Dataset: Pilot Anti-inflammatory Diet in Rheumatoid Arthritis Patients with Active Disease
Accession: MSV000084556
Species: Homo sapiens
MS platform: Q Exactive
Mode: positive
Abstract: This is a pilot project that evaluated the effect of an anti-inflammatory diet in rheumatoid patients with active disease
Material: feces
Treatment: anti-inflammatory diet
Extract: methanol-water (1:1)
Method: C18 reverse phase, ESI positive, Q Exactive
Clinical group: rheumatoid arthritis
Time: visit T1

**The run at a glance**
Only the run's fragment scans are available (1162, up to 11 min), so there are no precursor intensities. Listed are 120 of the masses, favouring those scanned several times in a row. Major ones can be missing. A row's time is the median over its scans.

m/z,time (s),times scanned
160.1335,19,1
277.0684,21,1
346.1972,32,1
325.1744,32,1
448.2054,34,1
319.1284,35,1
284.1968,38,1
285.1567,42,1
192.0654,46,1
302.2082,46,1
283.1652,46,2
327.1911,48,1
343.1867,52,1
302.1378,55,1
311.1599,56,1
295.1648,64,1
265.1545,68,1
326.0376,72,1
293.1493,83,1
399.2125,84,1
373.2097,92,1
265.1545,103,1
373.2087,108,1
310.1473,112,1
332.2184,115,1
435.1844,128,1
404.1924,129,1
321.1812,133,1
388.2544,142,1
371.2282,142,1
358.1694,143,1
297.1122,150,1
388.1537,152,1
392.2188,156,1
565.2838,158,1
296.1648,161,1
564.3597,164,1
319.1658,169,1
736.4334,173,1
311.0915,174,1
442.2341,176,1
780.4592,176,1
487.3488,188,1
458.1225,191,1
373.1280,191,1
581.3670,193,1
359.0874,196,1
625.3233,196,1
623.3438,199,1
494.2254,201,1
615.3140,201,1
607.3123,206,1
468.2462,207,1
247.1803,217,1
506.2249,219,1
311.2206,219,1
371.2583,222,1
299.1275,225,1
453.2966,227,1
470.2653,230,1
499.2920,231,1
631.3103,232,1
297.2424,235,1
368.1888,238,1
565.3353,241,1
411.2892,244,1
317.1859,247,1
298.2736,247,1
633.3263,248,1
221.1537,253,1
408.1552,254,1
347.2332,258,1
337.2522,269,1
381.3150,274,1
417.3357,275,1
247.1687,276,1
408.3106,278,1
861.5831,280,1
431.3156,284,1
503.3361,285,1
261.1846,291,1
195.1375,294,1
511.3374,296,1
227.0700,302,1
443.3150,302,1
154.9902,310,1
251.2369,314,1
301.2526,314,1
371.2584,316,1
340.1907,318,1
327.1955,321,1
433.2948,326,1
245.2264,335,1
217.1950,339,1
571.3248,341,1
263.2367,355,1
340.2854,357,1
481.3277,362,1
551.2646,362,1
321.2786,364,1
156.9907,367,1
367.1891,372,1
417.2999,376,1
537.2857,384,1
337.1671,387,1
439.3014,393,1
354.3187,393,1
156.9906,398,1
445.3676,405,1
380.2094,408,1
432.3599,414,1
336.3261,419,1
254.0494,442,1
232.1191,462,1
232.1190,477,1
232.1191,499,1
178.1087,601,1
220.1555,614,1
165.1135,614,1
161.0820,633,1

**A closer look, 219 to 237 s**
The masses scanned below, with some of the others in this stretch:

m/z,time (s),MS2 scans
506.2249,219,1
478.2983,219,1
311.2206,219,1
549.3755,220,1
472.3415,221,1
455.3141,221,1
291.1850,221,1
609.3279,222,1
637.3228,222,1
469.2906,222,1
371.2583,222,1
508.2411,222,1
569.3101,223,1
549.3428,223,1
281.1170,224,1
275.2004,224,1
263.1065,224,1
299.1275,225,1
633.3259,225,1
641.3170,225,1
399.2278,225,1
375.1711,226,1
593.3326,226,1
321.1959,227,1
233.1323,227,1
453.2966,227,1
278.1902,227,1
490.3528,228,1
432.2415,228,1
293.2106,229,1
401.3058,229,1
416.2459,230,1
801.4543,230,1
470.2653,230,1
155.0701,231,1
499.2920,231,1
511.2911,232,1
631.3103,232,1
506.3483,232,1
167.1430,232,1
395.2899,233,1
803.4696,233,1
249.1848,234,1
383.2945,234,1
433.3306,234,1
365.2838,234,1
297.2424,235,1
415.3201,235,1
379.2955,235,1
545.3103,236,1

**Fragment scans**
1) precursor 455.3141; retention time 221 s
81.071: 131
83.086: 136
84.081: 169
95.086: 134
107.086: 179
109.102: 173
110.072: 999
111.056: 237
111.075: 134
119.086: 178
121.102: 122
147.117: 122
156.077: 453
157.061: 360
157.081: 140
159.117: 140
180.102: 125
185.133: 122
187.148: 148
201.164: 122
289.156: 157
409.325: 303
Low-mass fragments fit 159.117 C12H15+, 157.061 C6H9N2O3+, 156.077 C6H10N3O2+, 147.117 C11H15+, 121.102 C9H13+, 119.086 C9H11+, 111.056 C5H7N2O+, 110.072 C5H8N3+, 109.102 C8H13+, 107.086 C8H11+, 95.086 C7H11+, 84.081 C5H10N+, 83.086 C6H11+, 81.071 C6H9+. Commonly read as 110.072 (histidine immonium), 84.081 (lysine or pipecolate immonium), though other structures fit.

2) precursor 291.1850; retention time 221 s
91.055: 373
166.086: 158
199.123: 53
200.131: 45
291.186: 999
[M]+ of C20H23N2; best candidate, uncertain: 1,3-dibenzyl-2,4,5-trimethyl-1H-imidazol-3-ium, Cc1c(C)[n+](Cc2ccccc2)c(C)n1Cc1ccccc1. (p = 0.62).
Possible structures for C20H23N2 [M]+ (probability): 62% 1,3-dibenzyl-2,4,5-trimethyl-1H-imidazol-3-ium, Cc1c(C)[n+](Cc2ccccc2)c(C)n1Cc1ccccc1; 38% none of these
Assigned peaks: 91.055 C7H7+; 199.123 C13H15N2+; 200.131 C13H16N2+•; 291.186 precursor

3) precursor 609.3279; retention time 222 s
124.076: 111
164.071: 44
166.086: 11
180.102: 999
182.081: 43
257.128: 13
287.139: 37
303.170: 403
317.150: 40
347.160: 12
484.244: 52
Likely formula C33H44N4O7 ([M+H]+, ion C33H45N4O7+). (p = 0.87). Likely class: Tetrapyrroles and derivatives.
Assigned peaks: 124.076 C7H10NO+; 164.071 C9H10NO2+; 180.102 C10H14NO2+; 182.081 C9H12NO3+; 303.170 C17H23N2O3+; 317.150 C17H21N2O4+; 484.244 C26H34N3O6+

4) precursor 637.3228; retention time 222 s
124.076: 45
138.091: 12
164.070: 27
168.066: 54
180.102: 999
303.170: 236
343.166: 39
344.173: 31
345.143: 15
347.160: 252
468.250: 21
Tentative formulas, best first: C34H45N4O8+ 0.08. Low-mass fragments fit 168.066 C8H10NO3+.

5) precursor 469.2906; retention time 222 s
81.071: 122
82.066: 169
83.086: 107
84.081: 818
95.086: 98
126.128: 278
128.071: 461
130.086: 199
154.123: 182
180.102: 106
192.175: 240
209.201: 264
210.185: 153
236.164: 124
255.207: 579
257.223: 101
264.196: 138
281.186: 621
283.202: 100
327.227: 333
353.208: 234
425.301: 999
Tentative formulas, best first: C24H41N2O7+ 0.62. Under C24H41N2O7+: assigned product ions: 425.301 C23H41N2O5+, 353.208 C18H29N2O5+, 327.227 C17H31N2O4+, 283.202 C15H27N2O3+, 281.186 C15H25N2O3+, 264.196 C16H26NO2+, 257.223 C14H29N2O2+, 255.207 C14H27N2O2+, 210.185 C13H24NO+, 209.201 C13H25N2+, 192.175 C13H22N+, 180.102 C10H14NO2+, 154.123 C9H16NO+, 130.086 C6H12NO2+, 128.071 C6H10NO2+, 126.128 C8H16N+, 95.086 C7H11+, 84.081 C5H10N+, 83.086 C6H11+, 82.066 C5H8N+, 81.071 C6H9+. Precursor loses CO2 to 425.301.

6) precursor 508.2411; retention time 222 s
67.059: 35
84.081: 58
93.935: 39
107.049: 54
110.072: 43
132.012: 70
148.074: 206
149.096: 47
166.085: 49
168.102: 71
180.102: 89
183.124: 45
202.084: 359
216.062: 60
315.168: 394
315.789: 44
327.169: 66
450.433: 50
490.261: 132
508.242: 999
Likely formula C26H35N3O6 ([M+Na]+, ion C26H35N3NaO6+). Another ion of the same compound would help confirm this. (p = 0.73).
Assigned peaks: 84.081 C5H10N+; 107.049 C7H7O+; 110.072 C5H8N3+; 148.074 C7H11NNaO+; 149.096 C10H13O+; 166.085 C7H13NNaO2+; 168.102 C9H14NO2+; 180.102 C10H14NO2+; 202.084 C10H13NNaO2+; 216.062 C7H10N3O5+; 315.168 C16H24N2NaO3+; 327.169 C17H24N2NaO3+; 508.242 precursor

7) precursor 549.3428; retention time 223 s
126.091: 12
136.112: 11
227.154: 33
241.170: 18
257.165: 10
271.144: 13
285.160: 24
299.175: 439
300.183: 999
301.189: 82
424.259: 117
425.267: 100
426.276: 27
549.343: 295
Ion formula C32H45N4O4+; adduct and structure open. A better scan would help confirm this. (p = 0.91).
Assigned peaks: 299.175 C18H23N2O2+; 300.183 C18H24N2O2+•; 424.259 C25H34N3O3+; 425.267 C25H35N3O3+•; 549.343 precursor

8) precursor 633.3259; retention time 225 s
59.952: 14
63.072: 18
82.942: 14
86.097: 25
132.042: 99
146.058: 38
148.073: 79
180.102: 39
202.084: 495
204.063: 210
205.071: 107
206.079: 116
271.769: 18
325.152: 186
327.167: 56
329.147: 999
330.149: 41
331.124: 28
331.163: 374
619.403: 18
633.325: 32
Ion formula probably C33H46N4NaO7+. Another ion of the same compound would help confirm this. (p = 0.70).
Assigned peaks: 132.042 C6H7NNaO+; 148.073 C7H11NNaO+; 202.084 C10H13NNaO2+; 204.063 C9H11NNaO3+; 205.071 C8H13O6+; 206.079 C9H13NNaO3+; 327.167 C14H23N4O5+; 633.325 precursor

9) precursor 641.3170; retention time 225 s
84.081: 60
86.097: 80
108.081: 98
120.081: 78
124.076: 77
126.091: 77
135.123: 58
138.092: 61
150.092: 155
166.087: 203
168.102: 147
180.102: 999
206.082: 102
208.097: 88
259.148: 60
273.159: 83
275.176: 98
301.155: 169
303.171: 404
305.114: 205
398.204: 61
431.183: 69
Low-mass fragments fit 150.092 C9H12NO+, 138.092 C8H12NO+, 126.091 C7H12NO+, 124.076 C7H10NO+, 120.081 C8H10N+, 108.081 C7H10N+, 86.097 C5H12N+, 84.081 C5H10N+.

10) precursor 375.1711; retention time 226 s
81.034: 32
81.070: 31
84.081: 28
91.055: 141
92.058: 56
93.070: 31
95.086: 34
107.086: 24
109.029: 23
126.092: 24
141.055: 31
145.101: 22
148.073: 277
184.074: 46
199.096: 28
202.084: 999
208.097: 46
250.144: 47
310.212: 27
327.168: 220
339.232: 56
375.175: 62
Precursor loses CH4S to 327.168. Low-mass fragments fit 91.055 C7H7+.

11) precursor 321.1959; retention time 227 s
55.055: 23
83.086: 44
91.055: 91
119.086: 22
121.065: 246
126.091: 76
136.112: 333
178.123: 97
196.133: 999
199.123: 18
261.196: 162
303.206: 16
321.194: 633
Low-mass fragments fit 136.112 C9H14N+, 126.091 C7H12NO+, 121.065 C8H9O+, 91.055 C7H7+.

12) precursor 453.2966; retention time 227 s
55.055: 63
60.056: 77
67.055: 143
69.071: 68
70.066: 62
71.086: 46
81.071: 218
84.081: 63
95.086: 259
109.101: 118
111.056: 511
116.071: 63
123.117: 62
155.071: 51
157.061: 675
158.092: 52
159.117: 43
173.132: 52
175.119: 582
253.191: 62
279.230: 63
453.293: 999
Low-mass fragments fit 173.132 C13H17+, 159.117 C12H15+, 158.092 C6H12N3O2+, 157.061 C6H9N2O3+, 155.071 C8H11O3+, 123.117 C9H15+, 116.071 C5H10NO2+, 111.056 C5H7N2O+, 109.101 C8H13+, 95.086 C7H11+, 84.081 C5H10N+, 81.071 C6H9+, 71.086 C5H11+, 70.066 C4H8N+, 55.055 C4H7+.

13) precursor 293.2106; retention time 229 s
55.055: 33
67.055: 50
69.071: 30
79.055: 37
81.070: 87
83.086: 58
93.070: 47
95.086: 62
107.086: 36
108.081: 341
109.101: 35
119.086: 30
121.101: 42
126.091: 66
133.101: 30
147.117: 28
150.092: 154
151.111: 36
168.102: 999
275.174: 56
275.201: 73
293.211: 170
Ion formula C18H29O3+; adduct and structure open. Some main peaks are unassigned, so the spectrum may be mixed.

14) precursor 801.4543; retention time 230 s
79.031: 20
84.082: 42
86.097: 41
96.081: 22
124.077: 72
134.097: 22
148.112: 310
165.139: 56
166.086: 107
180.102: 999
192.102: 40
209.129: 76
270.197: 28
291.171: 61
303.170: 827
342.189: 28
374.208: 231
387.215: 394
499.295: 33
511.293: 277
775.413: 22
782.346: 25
Low-mass fragments fit 165.139 C10H17N2+, 148.112 C10H14N+.

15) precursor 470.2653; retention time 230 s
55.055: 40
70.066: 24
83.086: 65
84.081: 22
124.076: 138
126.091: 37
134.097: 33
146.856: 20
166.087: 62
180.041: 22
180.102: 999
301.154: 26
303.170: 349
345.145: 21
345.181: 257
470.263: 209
Likely formula C26H35N3O5 ([M+H]+, ion C26H36N3O5+). (p = 0.71).
Assigned peaks: 83.086 C6H11+; 124.076 C7H10NO+; 166.087 C9H12NO2+; 180.102 C10H14NO2+; 303.170 C17H23N2O3+; 345.181 C19H25N2O4+; 470.263 precursor

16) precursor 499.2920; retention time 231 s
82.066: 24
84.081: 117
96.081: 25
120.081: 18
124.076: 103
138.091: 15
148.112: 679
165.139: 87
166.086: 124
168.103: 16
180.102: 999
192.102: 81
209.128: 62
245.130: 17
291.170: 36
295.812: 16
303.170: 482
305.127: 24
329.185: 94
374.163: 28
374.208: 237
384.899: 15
Low-mass fragments fit 165.139 C10H17N2+, 148.112 C10H14N+, 124.076 C7H10NO+, 84.081 C5H10N+.

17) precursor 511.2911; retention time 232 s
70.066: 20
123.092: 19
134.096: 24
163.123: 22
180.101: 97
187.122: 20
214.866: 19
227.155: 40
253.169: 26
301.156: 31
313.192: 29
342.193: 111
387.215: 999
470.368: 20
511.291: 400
Ion formula probably C28H39N4O5+. Another ion of the same compound would help confirm this. (p = 0.78).
Assigned peaks: 387.215 C21H29N3O4+•; 511.291 precursor

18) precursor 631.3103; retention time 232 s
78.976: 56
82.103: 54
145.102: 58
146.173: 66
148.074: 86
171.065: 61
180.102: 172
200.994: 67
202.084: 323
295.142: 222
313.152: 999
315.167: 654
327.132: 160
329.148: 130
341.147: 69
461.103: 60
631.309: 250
Likely formula C33H44N4O7 ([M+Na]+, ion C33H44N4NaO7+). (p = 0.77). Likely class: Tetrapyrroles and derivatives. Another ion of the same compound would help confirm this.
Assigned peaks: 145.102 C11H13+; 148.074 C7H11NNaO+; 180.102 C10H14NO2+; 202.084 C10H13NNaO2+; 313.152 C16H22N2NaO3+; 315.167 C13H23N4O5+; 329.148 C16H22N2NaO4+; 341.147 C17H22N2NaO4+; 631.309 precursor

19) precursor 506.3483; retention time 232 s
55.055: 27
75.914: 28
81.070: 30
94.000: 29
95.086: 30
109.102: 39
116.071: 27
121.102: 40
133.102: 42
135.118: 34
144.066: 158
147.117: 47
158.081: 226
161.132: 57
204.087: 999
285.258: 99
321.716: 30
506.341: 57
Tentative formulas, best first: C29H48NO6+ 0.74. Under C29H48NO6+: fragment formulas: 285.258 C21H33+, 204.087 C8H14NO5+, 161.132 C12H17+, 158.081 C7H12NO3+, 147.117 C11H15+, 144.066 C6H10NO3+, 133.102 C10H13+.

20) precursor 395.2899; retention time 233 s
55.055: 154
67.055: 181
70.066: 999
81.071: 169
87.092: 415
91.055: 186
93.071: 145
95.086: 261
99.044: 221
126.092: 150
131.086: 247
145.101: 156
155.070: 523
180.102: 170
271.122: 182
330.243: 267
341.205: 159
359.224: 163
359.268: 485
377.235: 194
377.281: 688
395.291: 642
Ion formula probably C22H39N2O4+. (p = 0.87).
Assigned peaks: 55.055 C4H7+; 67.055 C5H7+; 70.066 C4H8N+; 81.071 C6H9+; 87.092 C4H11N2+; 91.055 C7H7+; 93.071 C7H9+; 95.086 C7H11+; 99.044 C5H7O2+; 126.092 C7H12NO+; 131.086 C10H11+; 145.101 C11H13+; 155.070 C8H11O3+; 180.102 C10H14NO2+; 330.243 C21H32NO2+; 377.281 C22H37N2O3+; 395.291 precursor

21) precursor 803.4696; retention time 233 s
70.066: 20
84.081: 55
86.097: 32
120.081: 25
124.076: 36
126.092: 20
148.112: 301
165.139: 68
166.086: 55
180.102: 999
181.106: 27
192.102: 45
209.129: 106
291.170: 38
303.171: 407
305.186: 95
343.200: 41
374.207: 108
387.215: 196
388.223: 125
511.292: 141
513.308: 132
Low-mass fragments fit 165.139 C10H17N2+, 148.112 C10H14N+, 84.081 C5H10N+.

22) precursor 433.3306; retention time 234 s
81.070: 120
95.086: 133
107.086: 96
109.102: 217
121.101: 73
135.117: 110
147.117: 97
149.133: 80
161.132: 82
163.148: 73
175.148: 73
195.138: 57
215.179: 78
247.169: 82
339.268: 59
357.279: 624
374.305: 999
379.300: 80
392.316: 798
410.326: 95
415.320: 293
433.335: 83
Ion formula probably C27H45O4+. A better scan would help confirm this. Some main peaks are unassigned, so the spectrum may be mixed.

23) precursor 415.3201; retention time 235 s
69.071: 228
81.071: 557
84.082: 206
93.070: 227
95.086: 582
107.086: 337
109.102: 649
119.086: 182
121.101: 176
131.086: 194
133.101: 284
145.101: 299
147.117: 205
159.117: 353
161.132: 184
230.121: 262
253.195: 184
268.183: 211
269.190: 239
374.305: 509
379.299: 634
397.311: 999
Precursor loses H2O to 397.311, 2 H2O to 379.299. Low-mass fragments fit 159.117 C12H15+, 147.117 C11H15+, 145.101 C11H13+, 133.101 C10H13+, 131.086 C10H11+, 121.101 C9H13+, 119.086 C9H11+, 109.102 C8H13+, 107.086 C8H11+, 95.086 C7H11+, 93.070 C7H9+, 84.082 C5H10N+, 81.071 C6H9+. Commonly read as 84.082 (lysine or pipecolate immonium), though other structures fit.

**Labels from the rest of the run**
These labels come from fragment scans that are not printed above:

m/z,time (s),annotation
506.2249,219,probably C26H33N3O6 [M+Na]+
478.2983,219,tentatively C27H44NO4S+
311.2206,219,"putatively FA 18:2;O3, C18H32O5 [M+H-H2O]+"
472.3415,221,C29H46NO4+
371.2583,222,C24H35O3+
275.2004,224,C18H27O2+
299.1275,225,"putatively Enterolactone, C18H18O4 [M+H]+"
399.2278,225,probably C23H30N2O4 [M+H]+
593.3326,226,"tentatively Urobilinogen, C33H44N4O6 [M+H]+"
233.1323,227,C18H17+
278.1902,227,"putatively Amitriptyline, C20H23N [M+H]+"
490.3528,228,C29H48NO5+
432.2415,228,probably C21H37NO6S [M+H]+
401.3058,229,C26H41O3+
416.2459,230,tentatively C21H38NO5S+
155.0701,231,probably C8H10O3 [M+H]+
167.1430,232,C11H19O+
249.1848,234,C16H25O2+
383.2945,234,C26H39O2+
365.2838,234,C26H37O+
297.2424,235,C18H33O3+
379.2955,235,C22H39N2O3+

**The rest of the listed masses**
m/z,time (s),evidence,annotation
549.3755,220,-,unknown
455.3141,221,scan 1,unknown
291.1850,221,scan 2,"tentatively 1,3-dibenzyl-2,4,5-trimethyl-1H-imidazol-3-ium, C20H23N2 [M]+, usually a lab contaminant"
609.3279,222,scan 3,probably C33H44N4O7 [M+H]+
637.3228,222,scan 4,unknown
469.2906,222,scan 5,unknown
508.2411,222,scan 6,probably C26H35N3O6 [M+Na]+
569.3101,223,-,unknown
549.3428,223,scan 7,probably C32H45N4O4+
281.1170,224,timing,probably [M+H-H2O]+ of the molecule that gives 299.1275 (putatively Enterolactone)
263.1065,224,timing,probably [M+H-2H2O]+ of the molecule that gives 299.1275 (putatively Enterolactone)
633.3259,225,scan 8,tentatively C33H46N4NaO7+
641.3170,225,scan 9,unknown
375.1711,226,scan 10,unknown
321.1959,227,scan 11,unknown
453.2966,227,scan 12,unknown
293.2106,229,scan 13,probably C18H29O3+ (the spectrum may be mixed)
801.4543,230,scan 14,unknown
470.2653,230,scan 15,probably C26H35N3O5 [M+H]+
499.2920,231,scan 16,unknown
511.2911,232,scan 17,tentatively C28H39N4O5+
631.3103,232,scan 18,probably C33H44N4O7 [M+Na]+
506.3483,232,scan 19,unknown
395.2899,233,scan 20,tentatively C22H39N2O4+
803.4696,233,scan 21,unknown
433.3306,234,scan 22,tentatively C27H45O4+ (the spectrum may be mixed)
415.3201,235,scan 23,unknown
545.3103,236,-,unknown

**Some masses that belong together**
- At 225 s, 3 masses probably come from one molecule, putatively Enterolactone (C18H18O4): 299.1275 [M+H]+, 281.1170 [M+H-H2O]+ and 263.1065 [M+H-2H2O]+.